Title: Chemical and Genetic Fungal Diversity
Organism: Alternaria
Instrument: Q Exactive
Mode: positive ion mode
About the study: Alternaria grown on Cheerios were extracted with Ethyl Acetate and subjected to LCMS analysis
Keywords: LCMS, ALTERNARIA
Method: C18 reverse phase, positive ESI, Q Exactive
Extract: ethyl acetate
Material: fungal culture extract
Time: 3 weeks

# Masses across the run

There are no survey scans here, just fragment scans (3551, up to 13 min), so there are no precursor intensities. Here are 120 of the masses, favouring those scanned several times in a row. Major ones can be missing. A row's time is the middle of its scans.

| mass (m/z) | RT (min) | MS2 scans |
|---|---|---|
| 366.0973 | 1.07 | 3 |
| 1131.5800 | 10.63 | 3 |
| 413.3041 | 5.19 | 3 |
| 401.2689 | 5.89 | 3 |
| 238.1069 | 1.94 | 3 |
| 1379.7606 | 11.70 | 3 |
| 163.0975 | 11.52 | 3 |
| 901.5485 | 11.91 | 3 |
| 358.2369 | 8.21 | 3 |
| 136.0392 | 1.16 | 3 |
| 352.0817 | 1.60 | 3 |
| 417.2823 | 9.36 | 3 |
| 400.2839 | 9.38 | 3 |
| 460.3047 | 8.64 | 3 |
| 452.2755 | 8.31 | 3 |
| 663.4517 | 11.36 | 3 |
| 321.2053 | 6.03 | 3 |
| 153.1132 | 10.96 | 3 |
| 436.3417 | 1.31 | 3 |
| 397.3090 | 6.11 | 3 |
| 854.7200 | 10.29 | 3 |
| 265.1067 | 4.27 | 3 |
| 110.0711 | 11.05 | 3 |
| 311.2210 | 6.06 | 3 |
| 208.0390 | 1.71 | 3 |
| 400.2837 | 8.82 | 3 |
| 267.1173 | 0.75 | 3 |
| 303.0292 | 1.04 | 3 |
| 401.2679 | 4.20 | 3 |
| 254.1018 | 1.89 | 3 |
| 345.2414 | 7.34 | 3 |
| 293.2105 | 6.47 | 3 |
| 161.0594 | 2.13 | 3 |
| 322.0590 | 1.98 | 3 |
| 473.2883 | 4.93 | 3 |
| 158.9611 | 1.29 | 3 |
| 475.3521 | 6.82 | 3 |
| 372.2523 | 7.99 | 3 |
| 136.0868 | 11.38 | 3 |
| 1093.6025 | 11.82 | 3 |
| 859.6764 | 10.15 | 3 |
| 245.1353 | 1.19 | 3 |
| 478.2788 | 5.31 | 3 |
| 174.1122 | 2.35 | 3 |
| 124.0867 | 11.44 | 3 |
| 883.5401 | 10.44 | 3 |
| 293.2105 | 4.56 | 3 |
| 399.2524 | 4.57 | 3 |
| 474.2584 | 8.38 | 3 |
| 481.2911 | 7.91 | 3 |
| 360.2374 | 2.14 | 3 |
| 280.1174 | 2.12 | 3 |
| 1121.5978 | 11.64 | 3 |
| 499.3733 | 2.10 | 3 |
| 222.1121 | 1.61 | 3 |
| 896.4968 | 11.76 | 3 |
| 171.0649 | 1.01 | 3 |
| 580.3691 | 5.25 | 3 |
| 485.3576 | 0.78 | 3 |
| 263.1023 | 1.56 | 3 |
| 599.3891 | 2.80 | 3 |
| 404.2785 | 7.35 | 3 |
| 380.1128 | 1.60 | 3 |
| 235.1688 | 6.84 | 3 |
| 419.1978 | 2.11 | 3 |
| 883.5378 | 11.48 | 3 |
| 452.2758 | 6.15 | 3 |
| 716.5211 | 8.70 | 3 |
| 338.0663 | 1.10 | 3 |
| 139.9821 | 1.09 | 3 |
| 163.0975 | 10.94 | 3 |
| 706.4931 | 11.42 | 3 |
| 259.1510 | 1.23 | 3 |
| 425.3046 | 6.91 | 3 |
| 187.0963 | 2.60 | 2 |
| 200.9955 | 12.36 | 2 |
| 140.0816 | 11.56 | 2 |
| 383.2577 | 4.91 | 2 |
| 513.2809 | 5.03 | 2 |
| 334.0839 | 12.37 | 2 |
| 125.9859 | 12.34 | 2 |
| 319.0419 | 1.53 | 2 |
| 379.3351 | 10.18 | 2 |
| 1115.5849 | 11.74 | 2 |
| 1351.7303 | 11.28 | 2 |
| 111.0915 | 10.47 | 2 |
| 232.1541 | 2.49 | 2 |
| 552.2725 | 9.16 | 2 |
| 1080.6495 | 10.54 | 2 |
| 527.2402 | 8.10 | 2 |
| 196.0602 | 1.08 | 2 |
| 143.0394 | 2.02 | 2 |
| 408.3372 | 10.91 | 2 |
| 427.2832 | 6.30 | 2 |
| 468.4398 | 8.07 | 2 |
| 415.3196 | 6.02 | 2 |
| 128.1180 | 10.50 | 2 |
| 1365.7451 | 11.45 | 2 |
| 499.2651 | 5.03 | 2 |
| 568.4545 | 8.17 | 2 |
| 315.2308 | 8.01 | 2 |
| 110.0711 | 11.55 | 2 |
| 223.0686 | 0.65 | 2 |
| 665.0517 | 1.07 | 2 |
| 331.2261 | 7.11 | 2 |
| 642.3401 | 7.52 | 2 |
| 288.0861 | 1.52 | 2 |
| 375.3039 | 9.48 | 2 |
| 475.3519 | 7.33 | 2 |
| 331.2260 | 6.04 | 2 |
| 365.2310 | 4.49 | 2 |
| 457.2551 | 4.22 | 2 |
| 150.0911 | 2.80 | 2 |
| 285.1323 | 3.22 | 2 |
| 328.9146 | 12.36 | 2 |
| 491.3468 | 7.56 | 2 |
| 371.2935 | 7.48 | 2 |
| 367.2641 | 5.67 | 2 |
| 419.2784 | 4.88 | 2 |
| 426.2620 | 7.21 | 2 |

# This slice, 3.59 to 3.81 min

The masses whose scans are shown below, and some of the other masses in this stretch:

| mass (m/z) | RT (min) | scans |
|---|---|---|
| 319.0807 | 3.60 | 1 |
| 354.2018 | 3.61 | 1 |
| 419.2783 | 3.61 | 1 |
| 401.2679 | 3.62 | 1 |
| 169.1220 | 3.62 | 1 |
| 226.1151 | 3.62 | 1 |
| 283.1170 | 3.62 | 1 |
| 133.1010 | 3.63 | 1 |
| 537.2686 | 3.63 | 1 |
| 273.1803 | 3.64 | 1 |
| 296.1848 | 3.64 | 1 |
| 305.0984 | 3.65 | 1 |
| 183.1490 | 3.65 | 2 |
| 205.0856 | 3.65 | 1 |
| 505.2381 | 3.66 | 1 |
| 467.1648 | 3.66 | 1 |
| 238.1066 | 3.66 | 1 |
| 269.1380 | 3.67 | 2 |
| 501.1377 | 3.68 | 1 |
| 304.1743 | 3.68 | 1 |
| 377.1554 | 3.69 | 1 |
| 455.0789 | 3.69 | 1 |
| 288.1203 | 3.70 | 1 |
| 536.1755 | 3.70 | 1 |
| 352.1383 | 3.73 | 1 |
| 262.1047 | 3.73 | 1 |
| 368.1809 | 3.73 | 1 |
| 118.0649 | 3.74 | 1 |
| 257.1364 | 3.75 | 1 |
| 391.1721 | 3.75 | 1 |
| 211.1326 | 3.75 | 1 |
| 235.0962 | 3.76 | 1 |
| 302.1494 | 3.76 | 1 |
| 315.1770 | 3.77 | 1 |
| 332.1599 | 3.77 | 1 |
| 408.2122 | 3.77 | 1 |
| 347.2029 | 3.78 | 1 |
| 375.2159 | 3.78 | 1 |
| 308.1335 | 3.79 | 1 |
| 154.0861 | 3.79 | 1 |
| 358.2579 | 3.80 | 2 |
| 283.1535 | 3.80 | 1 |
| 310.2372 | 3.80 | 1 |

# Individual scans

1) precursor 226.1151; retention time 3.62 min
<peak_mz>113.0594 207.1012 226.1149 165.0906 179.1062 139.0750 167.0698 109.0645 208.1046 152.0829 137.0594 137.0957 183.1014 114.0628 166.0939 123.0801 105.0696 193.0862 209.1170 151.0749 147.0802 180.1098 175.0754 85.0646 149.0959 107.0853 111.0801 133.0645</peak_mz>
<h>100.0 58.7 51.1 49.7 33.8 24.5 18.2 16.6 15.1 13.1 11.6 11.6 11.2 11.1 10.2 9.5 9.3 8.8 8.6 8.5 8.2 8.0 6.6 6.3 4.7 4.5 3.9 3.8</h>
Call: Likely formula C12H16O4 ([M+H]+, ion C12H17O4+). The selected precursor is its M+1 isotope peak.

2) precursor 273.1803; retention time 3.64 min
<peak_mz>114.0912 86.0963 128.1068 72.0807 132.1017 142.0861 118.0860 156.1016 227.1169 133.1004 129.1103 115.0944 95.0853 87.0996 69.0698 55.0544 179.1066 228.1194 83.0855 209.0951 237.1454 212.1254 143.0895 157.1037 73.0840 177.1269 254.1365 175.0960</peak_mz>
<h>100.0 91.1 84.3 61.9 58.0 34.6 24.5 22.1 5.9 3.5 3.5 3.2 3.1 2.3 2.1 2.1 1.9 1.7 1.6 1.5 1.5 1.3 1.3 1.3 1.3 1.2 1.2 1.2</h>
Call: Likely formula C13H24N2O4 ([M+H]+, ion C13H25N2O4+).
Fragment ions: m/z 156.1016 C8H14NO2+; m/z 142.0861 C7H12NO2+; m/z 132.1017 C6H14NO2+; m/z 128.1068 C7H14NO+; m/z 118.0860 C5H12NO2+; m/z 114.0912 C6H12NO+; m/z 86.0963 C5H12N+; m/z 72.0807 C4H10N+
Possible structures for C13H24N2O4 [M+H]+ (probability): 5% CC(=O)NC(CC(C)C)C(=O)NC(C(=O)O)C(C)C; 5% CCC(C)C(NC(C)=O)C(=O)NC(C(=O)O)C(C)C (in silico); 4% CC(=O)NC(C(=O)NC(CC(C)C)C(=O)O)C(C)C; 86% none of these

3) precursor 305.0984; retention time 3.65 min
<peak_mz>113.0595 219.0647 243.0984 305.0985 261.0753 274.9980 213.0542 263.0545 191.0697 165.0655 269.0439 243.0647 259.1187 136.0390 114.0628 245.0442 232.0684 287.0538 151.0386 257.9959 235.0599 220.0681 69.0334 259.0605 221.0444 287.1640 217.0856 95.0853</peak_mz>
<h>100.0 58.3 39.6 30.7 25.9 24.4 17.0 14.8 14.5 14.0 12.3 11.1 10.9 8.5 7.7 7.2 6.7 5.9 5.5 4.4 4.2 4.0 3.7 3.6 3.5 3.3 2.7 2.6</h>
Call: Likely formula C14H18O6 ([M+Na]+, ion C14H18NaO6+).
Fragment ions: m/z 305.0985 C14H18NaO6+ precursor; m/z 243.0984 C13H16NaO3+ loss of CH2O3; m/z 235.0599 C12H11O5+; m/z 219.0647 C12H11O4+; m/z 213.0542 C13H9O3+; m/z 191.0697 C11H11O3+; m/z 151.0386 C8H7O3+; m/z 113.0595 C6H9O2+

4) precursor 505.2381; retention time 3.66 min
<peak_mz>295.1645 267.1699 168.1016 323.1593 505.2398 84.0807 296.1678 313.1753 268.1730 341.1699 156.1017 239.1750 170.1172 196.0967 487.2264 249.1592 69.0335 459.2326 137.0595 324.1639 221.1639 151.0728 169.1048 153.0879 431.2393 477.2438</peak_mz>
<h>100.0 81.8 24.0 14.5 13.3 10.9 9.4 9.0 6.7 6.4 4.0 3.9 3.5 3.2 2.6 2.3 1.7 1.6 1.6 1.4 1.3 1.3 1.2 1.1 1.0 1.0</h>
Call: Formula candidates: C22H37N2O11+, score 0.87; C23H41N2O6S2+, score 0.10. The first would be C22H36N2O11 as [M+H]+. Under C22H37N2O11+: assigned ions: 341.1699 C16H25N2O6+, 323.1593 C16H23N2O5+, 313.1753 C15H25N2O5+, 295.1645 C15H23N2O4+, 267.1699 C14H23N2O3+, 168.1016 C9H14NO2+, 84.0807 C5H10N+. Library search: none.

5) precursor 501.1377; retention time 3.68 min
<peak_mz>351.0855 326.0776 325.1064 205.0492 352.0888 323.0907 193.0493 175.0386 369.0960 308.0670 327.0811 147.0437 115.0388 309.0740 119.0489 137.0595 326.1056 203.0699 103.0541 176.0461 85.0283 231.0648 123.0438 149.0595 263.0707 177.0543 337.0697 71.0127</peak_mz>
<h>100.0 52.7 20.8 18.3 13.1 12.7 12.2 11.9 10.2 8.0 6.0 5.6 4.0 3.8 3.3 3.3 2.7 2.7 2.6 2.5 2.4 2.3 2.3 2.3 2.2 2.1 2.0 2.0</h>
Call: Likely formula C25H24O11 ([M+H]+, ion C25H25O11+).
Fragment ions: m/z 369.0960 C20H17O7+; m/z 351.0855 C20H15O6+; m/z 326.0776 C18H14O6+•; m/z 325.1064 C19H17O5+; m/z 323.0907 C19H15O5+; m/z 205.0492 C11H9O4+; m/z 193.0493 C10H9O4+; m/z 175.0386 C10H7O3+; m/z 147.0437 C9H7O2+

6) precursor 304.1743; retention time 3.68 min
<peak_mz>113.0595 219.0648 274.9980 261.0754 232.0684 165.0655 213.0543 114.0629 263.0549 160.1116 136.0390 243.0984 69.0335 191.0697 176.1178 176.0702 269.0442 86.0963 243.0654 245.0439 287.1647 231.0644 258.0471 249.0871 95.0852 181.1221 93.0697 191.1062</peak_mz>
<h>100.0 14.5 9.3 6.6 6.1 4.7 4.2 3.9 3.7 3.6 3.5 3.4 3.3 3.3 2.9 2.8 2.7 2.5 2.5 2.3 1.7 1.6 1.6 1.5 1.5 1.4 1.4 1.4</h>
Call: Tentatively C=C(C)C(=O)OCCOCCOCCOC(=O)C(=C)C (C14H22O6, [M+NH4]+).
Fragment ions: m/z 113.0595 C6H9O2+
Possible structures for C14H22O6 [M+NH4]+ (probability): 63% C=C(C)C(=O)OCCOCCOCCOC(=O)C(=C)C; 3% CC=CC(=O)OCCOCCOCCOC(=O)C=CC; 34% none of these

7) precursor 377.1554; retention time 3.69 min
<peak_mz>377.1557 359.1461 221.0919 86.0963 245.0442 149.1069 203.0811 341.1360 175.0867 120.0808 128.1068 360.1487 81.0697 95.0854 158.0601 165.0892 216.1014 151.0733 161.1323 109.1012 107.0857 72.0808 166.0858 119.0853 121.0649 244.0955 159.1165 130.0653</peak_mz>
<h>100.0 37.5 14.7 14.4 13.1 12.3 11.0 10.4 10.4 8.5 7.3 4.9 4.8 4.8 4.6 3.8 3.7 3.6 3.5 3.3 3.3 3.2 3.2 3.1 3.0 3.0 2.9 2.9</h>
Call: Mass differences fit H2O to 359.1461. Small ions: 161.1323 C12H17+, 159.1165 C12H15+, 149.1069 C9H13N2+, 130.0653 C9H8N+, 128.1068 C7H14NO+, 121.0649 C8H9O+, 120.0808 C8H10N+, 119.0853 C9H11+, 109.1012 C8H13+, 107.0857 C8H11+, 95.0854 C7H11+, 86.0963 C5H12N+, 81.0697 C6H9+, 72.0808 C4H10N+. Commonly read as 120.0808 (phenylalanine immonium), 86.0963 (leucine or isoleucine immonium), though other structures fit. Formula candidates: C16H29N2O4S2+, score 0.19; C16H21N6O5+, score 0.16. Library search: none.

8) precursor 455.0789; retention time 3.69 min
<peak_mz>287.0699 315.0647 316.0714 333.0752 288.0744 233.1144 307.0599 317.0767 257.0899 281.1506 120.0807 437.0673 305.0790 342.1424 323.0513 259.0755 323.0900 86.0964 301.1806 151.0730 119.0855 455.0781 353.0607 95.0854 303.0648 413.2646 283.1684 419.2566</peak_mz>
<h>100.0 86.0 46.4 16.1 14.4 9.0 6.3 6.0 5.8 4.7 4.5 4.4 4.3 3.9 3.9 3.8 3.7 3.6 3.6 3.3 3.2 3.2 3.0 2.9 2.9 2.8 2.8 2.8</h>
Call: Formula: undetermined. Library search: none.

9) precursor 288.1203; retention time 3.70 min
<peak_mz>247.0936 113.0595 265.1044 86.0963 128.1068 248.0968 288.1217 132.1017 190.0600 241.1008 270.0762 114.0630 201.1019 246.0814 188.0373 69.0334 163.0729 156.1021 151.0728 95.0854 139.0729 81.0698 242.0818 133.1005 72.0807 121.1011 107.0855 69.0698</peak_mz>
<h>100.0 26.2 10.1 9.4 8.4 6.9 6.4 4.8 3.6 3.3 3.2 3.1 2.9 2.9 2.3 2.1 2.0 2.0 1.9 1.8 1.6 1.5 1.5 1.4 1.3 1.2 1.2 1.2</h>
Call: Formula candidates: C9H23NO7P+, score 0.69; C14H19NNaO4+, score 0.09. The first would be C9H22NO7P as [M+H]+. Under C9H23NO7P+: assigned product ions: 247.0936 C7H20O7P+, 132.1017 C6H14NO2+, 128.1068 C7H14NO+, 113.0595 C6H9O2+, 86.0963 C5H12N+. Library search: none.

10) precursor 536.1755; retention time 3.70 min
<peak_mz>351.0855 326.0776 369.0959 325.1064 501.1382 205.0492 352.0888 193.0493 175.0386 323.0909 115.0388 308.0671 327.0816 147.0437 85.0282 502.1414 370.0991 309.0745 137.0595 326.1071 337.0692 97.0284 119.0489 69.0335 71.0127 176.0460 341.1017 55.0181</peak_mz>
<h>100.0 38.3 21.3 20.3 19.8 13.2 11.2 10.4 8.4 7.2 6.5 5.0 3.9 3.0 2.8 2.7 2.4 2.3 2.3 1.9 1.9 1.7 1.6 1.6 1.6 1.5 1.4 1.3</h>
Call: Likely formula C25H26O12 ([M+NH4]+, ion C25H30NO12+).
Fragment ions: m/z 501.1382 C25H25O11+ loss of H2O + NH3; m/z 369.0959 C20H17O7+; m/z 326.0776 C18H14O6+•; m/z 325.1064 C19H17O5+; m/z 323.0909 C19H15O5+; m/z 205.0492 C11H9O4+; m/z 193.0493 C10H9O4+; m/z 175.0386 C10H7O3+; m/z 115.0388 C5H7O3+

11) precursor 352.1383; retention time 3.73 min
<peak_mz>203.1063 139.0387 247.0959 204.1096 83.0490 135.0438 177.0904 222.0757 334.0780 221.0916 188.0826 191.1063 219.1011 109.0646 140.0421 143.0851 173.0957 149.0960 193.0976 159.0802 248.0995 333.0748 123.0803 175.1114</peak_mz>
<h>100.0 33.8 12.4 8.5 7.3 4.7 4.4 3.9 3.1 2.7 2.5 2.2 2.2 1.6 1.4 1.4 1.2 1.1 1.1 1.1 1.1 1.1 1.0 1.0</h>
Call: Ion formula probably C17H22NO7+.
Fragment ions: m/z 247.0959 C14H15O4+; m/z 203.1063 C13H15O2+; m/z 177.0904 C11H13O2+; m/z 139.0387 C7H7O3+; m/z 135.0438 C8H7O2+; m/z 83.0490 C5H7O+

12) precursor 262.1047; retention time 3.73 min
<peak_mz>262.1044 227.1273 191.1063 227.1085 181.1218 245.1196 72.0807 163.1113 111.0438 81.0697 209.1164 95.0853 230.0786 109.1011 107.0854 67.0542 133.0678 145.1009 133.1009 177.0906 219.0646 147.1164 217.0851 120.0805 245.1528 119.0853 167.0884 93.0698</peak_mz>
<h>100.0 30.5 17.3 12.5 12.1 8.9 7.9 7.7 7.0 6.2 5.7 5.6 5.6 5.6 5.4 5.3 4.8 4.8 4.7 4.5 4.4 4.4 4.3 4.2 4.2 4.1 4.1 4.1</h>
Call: Likely formula C12H17NO4 ([M+Na]+, ion C12H17NNaO4+). A better scan would help confirm this.
Fragment ions: m/z 262.1044 C12H17NNaO4+ precursor; m/z 230.0786 C11H13NNaO3+ loss of CH4O; m/z 209.1164 C12H17O3+ loss of NNaO; m/z 191.1063 C12H15O2+ loss of H2NNaO2; m/z 181.1218 C11H17O2+ loss of CNNaO2; m/z 177.0906 C11H13O2+ loss of CH4NNaO2; m/z 163.1113 C11H15O+ loss of CH2NNaO3; m/z 147.1164 C11H15+; m/z 145.1009 C11H13+; m/z 133.1009 C10H13+; m/z 120.0805 C8H10N+; m/z 119.0853 C9H11+; m/z 111.0438 C6H7O2+; m/z 109.1011 C8H13+; m/z 107.0854 C8H11+; m/z 95.0853 C7H11+; m/z 93.0698 C7H9+; m/z 81.0697 C6H9+; m/z 72.0807 C4H10N+; m/z 67.0542 C5H7+
Possible structures for C12H17NO4 [M+Na]+ (probability): 12% Dihydroisoflavipucine, Cc1cc2c(c(=O)[nH]1)OC(C(O)CC(C)C)O2; 88% none of these

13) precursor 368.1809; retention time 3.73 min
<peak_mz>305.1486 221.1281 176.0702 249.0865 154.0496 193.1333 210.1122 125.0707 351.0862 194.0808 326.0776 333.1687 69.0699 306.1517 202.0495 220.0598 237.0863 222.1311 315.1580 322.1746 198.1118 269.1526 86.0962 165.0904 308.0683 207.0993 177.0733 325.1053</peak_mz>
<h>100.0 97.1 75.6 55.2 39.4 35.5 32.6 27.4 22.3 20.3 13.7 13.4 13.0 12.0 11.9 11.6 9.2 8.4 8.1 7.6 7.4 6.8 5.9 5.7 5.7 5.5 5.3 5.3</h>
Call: Ion formula probably C17H26N3O6+.
Fragment ions: m/z 333.1687 C17H23N3O4+•; m/z 322.1746 C16H24N3O4+ loss of CH2O2; m/z 305.1486 C16H21N2O4+ loss of CH5NO2; m/z 249.0865 C12H13N2O4+; m/z 237.0863 C11H13N2O4+; m/z 221.1281 C12H17N2O2+; m/z 220.0598 C11H10NO4+; m/z 210.1122 C11H16NO3+; m/z 202.0495 C11H8NO3+; m/z 198.1118 C10H16NO3+; m/z 194.0808 C10H12NO3+; m/z 193.1333 C11H17N2O+; m/z 176.0702 C10H10NO2+; m/z 165.0904 C10H13O2+; m/z 154.0496 C7H8NO3+; m/z 125.0707 C6H9N2O+; m/z 86.0962 C5H12N+; m/z 69.0699 C5H9+

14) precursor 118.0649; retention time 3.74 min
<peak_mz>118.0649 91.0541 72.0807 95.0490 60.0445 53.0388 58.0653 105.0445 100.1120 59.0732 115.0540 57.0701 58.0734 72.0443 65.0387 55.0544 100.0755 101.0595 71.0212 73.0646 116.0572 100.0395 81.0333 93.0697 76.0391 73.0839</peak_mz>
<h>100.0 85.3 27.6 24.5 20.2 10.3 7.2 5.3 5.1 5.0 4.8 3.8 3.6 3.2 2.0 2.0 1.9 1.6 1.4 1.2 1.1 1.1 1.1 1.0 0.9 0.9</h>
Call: The ion is C8H8N+. A better scan would help confirm this.
Fragment ions: m/z 118.0649 C8H8N+ precursor; m/z 91.0541 C7H7+ loss of HCN; m/z 53.0388 C4H5+ loss of C4H3N

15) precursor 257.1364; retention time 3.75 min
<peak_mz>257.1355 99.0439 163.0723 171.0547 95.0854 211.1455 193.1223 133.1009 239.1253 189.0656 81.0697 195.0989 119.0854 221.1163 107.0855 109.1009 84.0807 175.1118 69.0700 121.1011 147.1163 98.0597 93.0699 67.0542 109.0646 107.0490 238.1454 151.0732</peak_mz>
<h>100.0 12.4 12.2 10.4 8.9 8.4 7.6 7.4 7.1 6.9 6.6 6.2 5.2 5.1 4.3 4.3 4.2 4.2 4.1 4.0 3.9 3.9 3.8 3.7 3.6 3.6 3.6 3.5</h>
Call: Mass differences fit H2O to 239.1253, 2 H2O to 221.1163. Small ions: 147.1163 C11H15+, 133.1009 C10H13+, 121.1011 C9H13+, 119.0854 C9H11+, 109.1009 C8H13+, 109.0646 C7H9O+, 107.0855 C8H11+, 107.0490 C7H7O+, 99.0439 C5H7O2+, 98.0597 C5H8NO+, 95.0854 C7H11+, 93.0699 C7H9+, 84.0807 C5H10N+, 81.0697 C6H9+, 69.0700 C5H9+, 67.0542 C5H7+. Commonly read as 84.0807 (lysine or pipecolate immonium), though other structures fit. Formula: undetermined. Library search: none.

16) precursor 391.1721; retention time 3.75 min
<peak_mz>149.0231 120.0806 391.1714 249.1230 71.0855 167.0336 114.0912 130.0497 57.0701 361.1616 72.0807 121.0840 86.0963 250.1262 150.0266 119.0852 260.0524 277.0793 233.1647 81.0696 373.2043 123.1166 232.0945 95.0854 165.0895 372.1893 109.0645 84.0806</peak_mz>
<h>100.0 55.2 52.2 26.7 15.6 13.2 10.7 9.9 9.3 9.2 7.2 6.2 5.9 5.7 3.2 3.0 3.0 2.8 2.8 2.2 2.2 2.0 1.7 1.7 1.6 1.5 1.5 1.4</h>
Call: Small ions: 130.0497 C5H8NO3+, 120.0806 C8H10N+, 114.0912 C6H12NO+, 86.0963 C5H12N+, 72.0807 C4H10N+, 71.0855 C5H11+, 57.0701 C4H9+. Commonly read as 120.0806 (phenylalanine immonium), though other structures fit. Formula: undetermined. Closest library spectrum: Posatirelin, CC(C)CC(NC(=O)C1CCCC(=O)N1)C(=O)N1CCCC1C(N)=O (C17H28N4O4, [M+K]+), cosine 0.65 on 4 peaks; too weak to name it.

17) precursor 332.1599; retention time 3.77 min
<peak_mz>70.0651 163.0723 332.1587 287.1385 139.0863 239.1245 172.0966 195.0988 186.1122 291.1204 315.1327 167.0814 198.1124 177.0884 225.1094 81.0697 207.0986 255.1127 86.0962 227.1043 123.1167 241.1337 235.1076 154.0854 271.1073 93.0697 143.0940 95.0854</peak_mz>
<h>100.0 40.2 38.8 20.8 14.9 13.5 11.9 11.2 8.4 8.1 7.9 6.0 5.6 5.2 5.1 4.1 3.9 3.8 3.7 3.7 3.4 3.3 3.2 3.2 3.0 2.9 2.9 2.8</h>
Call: Likely formula C17H21N3O4 ([M+H]+, ion C17H22N3O4+).
Fragment ions: m/z 332.1587 C17H22N3O4+ precursor; m/z 315.1327 C17H19N2O4+ loss of NH3; m/z 287.1385 C16H19N2O3+ loss of CH3NO; m/z 198.1124 C10H16NO3+; m/z 186.1122 C9H16NO3+; m/z 172.0966 C8H14NO3+; m/z 167.0814 C8H11N2O2+; m/z 139.0863 C7H11N2O+; m/z 81.0697 C6H9+; m/z 70.0651 C4H8N+
Possible structures for C17H21N3O4 [M+H]+ (probability): 11% C=C(NC(=O)C1CCCN1)C(=O)NC(Cc1ccccc1)C(=O)O (in silico); 89% none of these

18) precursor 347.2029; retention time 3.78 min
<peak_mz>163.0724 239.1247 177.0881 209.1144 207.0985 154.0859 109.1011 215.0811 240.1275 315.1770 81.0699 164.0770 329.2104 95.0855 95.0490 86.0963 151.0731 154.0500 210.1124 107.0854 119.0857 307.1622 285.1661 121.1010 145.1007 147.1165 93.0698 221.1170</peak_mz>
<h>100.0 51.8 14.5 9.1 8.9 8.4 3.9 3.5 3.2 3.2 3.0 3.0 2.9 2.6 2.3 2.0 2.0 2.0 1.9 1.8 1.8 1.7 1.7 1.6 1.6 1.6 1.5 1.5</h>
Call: Tentatively COCNc1nc(N(COC)COC)nc(N(COC)COC)n1 (C13H26N6O5, [M+H]+).
Fragment ions: m/z 177.0881 C7H9N6+; m/z 163.0724 C6H7N6+; m/z 154.0859 C8H12NO2+
Possible structures for C13H26N6O5 [M+H]+ (probability): 67% COCNc1nc(N(COC)COC)nc(N(COC)COC)n1; 33% none of these

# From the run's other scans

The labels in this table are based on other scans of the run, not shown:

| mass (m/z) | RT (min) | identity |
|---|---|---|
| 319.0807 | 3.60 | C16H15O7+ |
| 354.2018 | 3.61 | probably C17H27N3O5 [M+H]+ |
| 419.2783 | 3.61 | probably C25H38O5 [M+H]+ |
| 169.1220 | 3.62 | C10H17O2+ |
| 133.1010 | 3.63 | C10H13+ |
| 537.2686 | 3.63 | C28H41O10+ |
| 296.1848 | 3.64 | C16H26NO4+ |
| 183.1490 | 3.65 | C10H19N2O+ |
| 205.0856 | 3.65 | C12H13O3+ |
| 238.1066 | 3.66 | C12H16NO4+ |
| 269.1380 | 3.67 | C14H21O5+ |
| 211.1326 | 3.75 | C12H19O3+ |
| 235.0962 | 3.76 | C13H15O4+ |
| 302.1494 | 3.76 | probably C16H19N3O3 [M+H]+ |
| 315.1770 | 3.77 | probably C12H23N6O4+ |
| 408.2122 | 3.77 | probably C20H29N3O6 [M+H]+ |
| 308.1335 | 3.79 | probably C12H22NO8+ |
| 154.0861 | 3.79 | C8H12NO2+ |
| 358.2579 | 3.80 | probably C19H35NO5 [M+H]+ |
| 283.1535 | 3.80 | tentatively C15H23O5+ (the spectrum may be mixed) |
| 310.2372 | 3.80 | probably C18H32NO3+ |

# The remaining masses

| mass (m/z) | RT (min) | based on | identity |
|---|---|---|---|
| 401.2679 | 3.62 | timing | probably [M+H-H2O]+ of the molecule that gives 419.2783 (C25H38O5) |
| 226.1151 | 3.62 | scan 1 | perhaps an isotope peak of C12H17O4+ |
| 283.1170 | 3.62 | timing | probably [M+H]+ of the molecule that gives 305.0984 (C14H18O6) |
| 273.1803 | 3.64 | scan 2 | probably C13H24N2O4 [M+H]+ |
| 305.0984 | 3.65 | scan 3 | probably C14H18O6 [M+Na]+ |
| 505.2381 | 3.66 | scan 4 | unlabelled |
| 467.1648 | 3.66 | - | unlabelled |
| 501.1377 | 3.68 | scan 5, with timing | probably [M+H-H2O]+ of the molecule that gives 536.1755 (C25H26O12) |
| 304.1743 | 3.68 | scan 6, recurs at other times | tentatively C=C(C)C(=O)OCCOCCOCCOC(=O)C(=C)C, C14H22O6 [M+NH4]+, usually a lab contaminant (perhaps background, or a peak's tail) |
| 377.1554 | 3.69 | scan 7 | unlabelled |
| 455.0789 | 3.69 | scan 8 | unlabelled |
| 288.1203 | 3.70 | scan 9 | unlabelled |
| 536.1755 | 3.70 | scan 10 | probably C25H26O12 [M+NH4]+ |
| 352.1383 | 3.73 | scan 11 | tentatively C17H22NO7+ |
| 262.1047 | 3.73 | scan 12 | probably C12H17NO4 [M+Na]+ |
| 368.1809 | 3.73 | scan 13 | tentatively C17H26N3O6+ |
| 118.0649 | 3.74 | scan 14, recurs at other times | probably C8H8N+ (perhaps background, or a peak's tail) |
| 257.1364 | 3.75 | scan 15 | unlabelled |
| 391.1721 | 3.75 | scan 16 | unlabelled |
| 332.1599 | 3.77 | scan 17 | probably C17H21N3O4 [M+H]+ |
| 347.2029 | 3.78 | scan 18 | tentatively COCNc1nc(N(COC)COC)nc(N(COC)COC)n1, C13H26N6O5 [M+H]+, usually a lab contaminant |
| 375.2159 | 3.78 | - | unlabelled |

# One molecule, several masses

- At 3.61 min, 2 masses probably come from one molecule, C25H38O5: 419.2783 [M+H]+ and 401.2679 [M+H-H2O]+.
- At 3.65 min, 2 masses probably come from one molecule, C14H18O6: 305.0984 [M+Na]+ and 283.1170 [M+H]+.
- At 3.70 min, 2 masses probably come from one molecule, C25H26O12: 536.1755 [M+NH4]+ and 501.1377 [M+H-H2O]+.